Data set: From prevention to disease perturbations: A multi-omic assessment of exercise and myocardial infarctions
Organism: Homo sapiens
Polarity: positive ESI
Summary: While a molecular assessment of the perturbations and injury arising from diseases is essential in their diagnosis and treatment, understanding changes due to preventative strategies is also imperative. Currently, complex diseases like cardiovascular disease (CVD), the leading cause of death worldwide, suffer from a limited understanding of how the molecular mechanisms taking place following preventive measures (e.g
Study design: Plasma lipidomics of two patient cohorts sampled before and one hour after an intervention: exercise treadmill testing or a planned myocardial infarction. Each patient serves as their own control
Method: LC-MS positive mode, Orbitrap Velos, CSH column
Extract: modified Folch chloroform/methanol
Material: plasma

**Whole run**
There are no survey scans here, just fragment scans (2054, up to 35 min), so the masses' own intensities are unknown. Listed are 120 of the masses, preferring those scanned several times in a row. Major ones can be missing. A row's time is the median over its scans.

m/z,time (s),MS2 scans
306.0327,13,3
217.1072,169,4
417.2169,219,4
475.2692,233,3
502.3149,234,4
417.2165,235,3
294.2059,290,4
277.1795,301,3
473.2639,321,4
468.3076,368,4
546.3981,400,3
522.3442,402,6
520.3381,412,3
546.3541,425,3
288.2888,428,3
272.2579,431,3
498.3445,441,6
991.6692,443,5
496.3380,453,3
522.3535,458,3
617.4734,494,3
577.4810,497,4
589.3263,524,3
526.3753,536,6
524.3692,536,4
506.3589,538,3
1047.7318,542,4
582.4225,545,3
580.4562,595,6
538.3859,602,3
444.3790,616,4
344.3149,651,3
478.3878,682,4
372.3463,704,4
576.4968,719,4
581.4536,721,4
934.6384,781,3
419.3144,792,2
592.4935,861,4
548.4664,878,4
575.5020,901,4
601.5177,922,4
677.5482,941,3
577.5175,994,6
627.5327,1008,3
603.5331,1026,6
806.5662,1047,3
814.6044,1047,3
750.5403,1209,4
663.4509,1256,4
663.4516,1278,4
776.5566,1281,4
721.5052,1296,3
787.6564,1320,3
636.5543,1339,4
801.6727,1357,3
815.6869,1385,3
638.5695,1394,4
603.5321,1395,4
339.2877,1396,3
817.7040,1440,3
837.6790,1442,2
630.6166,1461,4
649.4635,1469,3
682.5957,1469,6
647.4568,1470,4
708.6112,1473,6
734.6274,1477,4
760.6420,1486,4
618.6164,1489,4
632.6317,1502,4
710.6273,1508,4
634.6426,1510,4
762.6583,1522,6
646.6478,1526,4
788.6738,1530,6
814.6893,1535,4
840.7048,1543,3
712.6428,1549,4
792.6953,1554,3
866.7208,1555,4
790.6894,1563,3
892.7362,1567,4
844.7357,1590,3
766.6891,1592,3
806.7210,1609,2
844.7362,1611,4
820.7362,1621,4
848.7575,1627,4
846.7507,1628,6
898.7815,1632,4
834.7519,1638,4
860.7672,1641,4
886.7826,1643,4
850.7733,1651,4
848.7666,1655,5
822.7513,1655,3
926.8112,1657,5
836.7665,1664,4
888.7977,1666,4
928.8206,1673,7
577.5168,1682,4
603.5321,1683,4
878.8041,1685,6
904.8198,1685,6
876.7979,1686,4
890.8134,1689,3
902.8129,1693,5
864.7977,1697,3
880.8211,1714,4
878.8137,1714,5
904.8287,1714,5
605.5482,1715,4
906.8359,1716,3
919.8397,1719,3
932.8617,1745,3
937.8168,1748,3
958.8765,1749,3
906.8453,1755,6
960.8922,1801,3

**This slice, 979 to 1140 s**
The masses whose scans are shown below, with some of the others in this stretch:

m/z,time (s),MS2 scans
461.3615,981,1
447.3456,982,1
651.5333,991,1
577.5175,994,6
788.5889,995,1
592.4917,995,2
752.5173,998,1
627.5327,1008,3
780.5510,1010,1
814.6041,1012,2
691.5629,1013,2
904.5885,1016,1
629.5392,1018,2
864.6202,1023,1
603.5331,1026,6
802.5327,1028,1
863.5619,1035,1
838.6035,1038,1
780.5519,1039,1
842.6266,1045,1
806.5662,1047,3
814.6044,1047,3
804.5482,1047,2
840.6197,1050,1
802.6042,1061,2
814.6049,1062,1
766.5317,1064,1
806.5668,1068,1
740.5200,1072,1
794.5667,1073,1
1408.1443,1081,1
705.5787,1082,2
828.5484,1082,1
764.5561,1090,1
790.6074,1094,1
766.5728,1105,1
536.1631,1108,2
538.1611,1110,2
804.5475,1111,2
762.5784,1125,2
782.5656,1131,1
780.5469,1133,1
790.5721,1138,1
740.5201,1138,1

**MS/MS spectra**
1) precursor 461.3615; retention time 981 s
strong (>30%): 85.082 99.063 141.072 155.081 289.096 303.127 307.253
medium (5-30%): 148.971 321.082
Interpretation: Ion formula C29H49O4+; adduct and structure open. This scan alone may not settle the call. Much of the strong signal is not assigned to this ion.

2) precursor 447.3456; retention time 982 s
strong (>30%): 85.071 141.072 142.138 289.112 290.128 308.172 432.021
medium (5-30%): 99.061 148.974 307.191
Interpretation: Ion formula probably C28H47O4+. This scan alone may not settle the call. Much of the strong signal is not assigned to this ion.

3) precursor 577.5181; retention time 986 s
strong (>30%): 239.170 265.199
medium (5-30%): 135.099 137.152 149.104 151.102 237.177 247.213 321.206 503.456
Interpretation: Ion formula C37H69O4+; adduct and structure open. This scan alone may not settle the call. Much of the strong signal is not assigned to this ion.

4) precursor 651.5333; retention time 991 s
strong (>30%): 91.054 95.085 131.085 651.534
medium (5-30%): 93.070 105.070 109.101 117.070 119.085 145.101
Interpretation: Fragment formulas: 131.085 C10H11+, 95.085 C7H11+. Ion C43H71O4+, likely [M+H-H2O]+ of C43H72O5; structure open. Likely class: Glycerolipids.

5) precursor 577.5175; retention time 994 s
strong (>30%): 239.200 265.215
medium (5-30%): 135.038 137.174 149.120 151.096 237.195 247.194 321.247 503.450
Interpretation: Fragments: 265.215 C17H29O2+, 239.200 C15H27O2+, 151.096 C6H15O4+. Ion formula probably C37H69O4+.

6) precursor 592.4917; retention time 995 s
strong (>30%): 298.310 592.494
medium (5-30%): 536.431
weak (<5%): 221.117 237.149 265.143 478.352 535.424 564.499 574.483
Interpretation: Assigned product ions: 536.431 C32H58NO5+, 298.310 C19H40NO+. Ion C36H66NO5+; neutral C36H65NO5, RDBE 5; structure open.

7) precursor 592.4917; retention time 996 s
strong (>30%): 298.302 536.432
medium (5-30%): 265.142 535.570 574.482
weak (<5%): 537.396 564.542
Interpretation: Losses from the precursor: H2O to 574.482, C4H8 to 536.432.

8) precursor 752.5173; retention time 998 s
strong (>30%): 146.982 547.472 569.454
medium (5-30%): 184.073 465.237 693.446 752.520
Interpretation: Fragments: 693.446 C37H67NaO8P+, 547.472 C35H63O4+, 146.982 C2H5NaO4P+. Ion C40H76NNaO8P+, likely [M+Na]+ of C40H76NO8P; structure open. Likely class: Glycerophospholipids.

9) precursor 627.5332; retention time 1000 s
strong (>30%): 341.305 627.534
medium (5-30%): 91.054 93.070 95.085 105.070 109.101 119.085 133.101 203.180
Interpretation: Fragment formulas: 341.305 C21H41O3+, 203.180 C15H23+, 133.101 C10H13+, 119.085 C9H11+, 95.085 C7H11+, 91.054 C7H7+. Ion formula probably C41H71O4+.

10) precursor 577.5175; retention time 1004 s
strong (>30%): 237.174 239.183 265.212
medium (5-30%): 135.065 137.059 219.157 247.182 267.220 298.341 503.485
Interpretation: Peaks explained: 137.059 C8H9O2+, 135.065 C5H11O4+. Ion formula probably C37H69O4+. Much of the strong signal is not assigned to this ion.

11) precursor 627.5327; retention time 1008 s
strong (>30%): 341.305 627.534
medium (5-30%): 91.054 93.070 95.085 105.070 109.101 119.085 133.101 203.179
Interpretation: Peaks explained: 341.305 C21H41O3+, 119.085 C9H11+, 95.085 C7H11+. Ion formula probably C41H71O4+.

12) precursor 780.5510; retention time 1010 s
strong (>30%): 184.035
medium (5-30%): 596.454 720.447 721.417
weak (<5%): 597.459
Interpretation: Ion formula probably C44H79NO8P+. This scan alone may not settle the call.

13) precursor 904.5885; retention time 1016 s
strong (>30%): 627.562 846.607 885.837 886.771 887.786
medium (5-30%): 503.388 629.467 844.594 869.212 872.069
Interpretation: Ion formula probably C47H87NO13P+.

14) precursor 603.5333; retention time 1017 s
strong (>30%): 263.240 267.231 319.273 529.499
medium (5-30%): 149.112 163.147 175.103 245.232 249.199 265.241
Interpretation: Fragment formulas: 529.499 C36H65O2+, 267.231 C17H31O2+, 163.147 C12H19+. Ion formula probably C39H71O4+. Much of the strong signal is not assigned to this ion.

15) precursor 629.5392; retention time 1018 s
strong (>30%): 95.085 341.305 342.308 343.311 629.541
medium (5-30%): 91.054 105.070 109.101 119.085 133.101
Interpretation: Ion formula probably C41H71O4+. The selected precursor is its M+2 isotope peak.

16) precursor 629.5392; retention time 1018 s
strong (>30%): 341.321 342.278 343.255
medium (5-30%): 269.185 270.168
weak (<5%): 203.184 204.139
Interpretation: Ion formula probably C41H71O4+. The selected precursor is its M+2 isotope peak.

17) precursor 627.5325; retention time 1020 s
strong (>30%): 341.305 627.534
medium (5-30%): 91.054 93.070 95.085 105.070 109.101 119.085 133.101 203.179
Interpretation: Assigned ions: 341.305 C21H41O3+, 203.179 C15H23+, 119.085 C9H11+, 109.101 C8H13+, 95.085 C7H11+, 91.054 C7H7+. Ion formula probably C41H71O4+.

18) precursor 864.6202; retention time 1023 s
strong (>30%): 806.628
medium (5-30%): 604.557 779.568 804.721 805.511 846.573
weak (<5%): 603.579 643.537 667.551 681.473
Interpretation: Ion formula probably C46H90NO11S+. This scan alone may not settle the call.

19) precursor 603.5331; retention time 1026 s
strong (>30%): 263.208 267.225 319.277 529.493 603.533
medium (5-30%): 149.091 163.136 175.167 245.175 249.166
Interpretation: Ion formula C39H71O4+; adduct and structure open. This scan alone may not settle the call. Much of the strong signal is not assigned to this ion.

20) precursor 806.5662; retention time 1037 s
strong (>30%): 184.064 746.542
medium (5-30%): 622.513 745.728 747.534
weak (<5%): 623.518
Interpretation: Assigned product ions: 747.534 C44H76O7P+, 622.513 C34H73NO6P+. Ion formula probably C46H81NO8P+.

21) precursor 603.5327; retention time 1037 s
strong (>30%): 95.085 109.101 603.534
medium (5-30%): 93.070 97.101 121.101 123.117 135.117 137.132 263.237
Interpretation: Assigned product ions: 109.101 C8H13+, 95.085 C7H11+. Ion C39H71O4+, likely [M+H-H2O]+ of C39H72O5; structure open.

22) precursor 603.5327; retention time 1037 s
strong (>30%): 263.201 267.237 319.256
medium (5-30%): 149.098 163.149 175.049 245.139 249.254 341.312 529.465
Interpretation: Ion formula probably C39H71O4+. Much of the strong signal is not assigned to this ion.

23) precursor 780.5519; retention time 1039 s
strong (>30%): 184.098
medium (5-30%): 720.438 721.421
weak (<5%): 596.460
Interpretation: Ion formula probably C44H79NO8P+.

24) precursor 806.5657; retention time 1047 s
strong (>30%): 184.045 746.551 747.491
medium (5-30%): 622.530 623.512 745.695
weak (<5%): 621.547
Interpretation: Ion formula probably C46H81NO8P+. This scan alone may not settle the call.

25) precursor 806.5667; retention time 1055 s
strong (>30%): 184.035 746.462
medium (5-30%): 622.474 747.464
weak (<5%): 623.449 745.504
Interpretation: Ion formula probably C46H81NO8P+. This scan alone may not settle the call.

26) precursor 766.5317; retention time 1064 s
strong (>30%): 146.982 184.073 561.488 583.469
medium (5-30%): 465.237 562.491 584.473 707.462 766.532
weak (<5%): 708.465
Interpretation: Fragment formulas: 707.462 C38H69NaO8P+, 561.488 C36H65O4+, 465.237 C23H39NaO6P+, 146.982 C2H5NaO4P+. Ion C41H78NNaO8P+, likely [M+Na]+ of C41H78NO8P; structure open.

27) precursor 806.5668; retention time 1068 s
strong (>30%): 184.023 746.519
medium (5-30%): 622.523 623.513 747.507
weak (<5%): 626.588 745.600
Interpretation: Ion C46H81NO8P+, likely [M+H]+ of C46H80NO8P; structure open. This scan alone may not settle the call.

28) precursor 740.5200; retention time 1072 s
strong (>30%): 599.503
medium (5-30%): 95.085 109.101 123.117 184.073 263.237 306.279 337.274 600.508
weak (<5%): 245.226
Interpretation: Fragments: 599.503 C39H67O4+, 263.237 C18H31O+, 184.073 C5H15NO4P+. Ion formula C41H75NO8P+; adduct and structure open.

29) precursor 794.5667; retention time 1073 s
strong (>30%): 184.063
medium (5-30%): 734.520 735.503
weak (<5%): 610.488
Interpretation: Ion formula probably C45H81NO8P+. This scan alone may not settle the call.

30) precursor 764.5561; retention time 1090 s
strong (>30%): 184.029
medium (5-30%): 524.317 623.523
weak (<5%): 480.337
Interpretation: Ion formula probably C44H79NO7P+. This scan alone may not settle the call.

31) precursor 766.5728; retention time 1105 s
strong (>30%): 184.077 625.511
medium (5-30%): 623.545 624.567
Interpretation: Ion formula probably C44H81NO7P+.

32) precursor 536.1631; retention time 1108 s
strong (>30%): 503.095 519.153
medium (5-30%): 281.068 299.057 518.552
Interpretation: Reads as siloxane background ion. This scan alone may not settle the call.

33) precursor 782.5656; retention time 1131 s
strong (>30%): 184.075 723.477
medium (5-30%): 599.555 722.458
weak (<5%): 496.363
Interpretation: Ion formula probably C44H81NO8P+.

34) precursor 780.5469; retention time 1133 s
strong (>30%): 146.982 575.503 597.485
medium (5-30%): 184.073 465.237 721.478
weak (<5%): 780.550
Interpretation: Peaks explained: 721.478 C39H71NaO8P+, 575.503 C37H67O4+, 146.982 C2H5NaO4P+. Ion C42H80NNaO8P+, likely [M+Na]+ of C42H80NO8P; structure open. Likely class: Glycerophospholipids.

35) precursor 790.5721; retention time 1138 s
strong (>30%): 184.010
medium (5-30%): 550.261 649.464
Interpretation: Ion formula probably C46H81NO7P+. This scan alone may not settle the call. Much of the strong signal is not assigned to this ion.

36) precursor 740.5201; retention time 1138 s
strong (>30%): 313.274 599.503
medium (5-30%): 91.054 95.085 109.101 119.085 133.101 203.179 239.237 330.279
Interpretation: Fragment formulas: 599.503 C39H67O4+, 313.274 C19H37O3+, 203.179 C15H23+. Fragments are those of a phosphatidylethanolamine. Mass fits PE 36:4, C41H74NO8P, as [M+H]+. Only the total of carbons and double bonds is known.

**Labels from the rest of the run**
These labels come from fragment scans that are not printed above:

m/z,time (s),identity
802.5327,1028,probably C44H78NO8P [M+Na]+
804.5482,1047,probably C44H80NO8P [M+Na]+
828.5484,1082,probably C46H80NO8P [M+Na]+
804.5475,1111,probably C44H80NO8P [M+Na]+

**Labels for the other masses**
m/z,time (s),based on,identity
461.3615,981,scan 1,probably C29H49O4+ (the spectrum may be mixed)
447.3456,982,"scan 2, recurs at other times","tentatively C28H47O4+ (the spectrum may be mixed) (perhaps background, or a peak's tail)"
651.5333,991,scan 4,probably C43H72O5 [M+H-H2O]+
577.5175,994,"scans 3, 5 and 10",probably C37H69O4+ (the spectrum may be mixed)
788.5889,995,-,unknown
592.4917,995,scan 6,C36H66NO5+
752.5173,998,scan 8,probably C40H76NO8P [M+Na]+
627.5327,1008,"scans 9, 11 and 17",tentatively C41H71O4+
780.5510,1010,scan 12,tentatively C44H79NO8P+
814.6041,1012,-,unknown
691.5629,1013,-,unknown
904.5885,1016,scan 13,tentatively C47H87NO13P+
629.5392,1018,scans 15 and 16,perhaps an isotope peak of C41H71O4+
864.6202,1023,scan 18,tentatively C46H90NO11S+
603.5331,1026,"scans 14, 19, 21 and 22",probably C39H72O5 [M+H-H2O]+
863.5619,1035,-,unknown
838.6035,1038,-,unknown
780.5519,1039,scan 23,tentatively C44H79NO8P+
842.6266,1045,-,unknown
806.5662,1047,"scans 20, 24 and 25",tentatively C46H81NO8P+
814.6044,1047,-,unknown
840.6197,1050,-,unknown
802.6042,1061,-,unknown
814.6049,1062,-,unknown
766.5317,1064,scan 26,probably C41H78NO8P [M+Na]+
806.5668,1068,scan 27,probably C46H80NO8P [M+H]+
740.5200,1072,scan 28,C41H75NO8P+
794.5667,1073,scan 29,tentatively C45H81NO8P+
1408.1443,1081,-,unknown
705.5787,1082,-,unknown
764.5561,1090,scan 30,tentatively C44H79NO7P+
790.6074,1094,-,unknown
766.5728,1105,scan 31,tentatively C44H81NO7P+
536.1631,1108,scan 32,probably a siloxane background ion
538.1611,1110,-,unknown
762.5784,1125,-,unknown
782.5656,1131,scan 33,tentatively C44H81NO8P+
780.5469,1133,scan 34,probably C42H80NO8P [M+Na]+
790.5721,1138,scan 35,tentatively C46H81NO7P+ (the spectrum may be mixed)
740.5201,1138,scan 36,"PE 36:4, C41H74NO8P [M+H]+"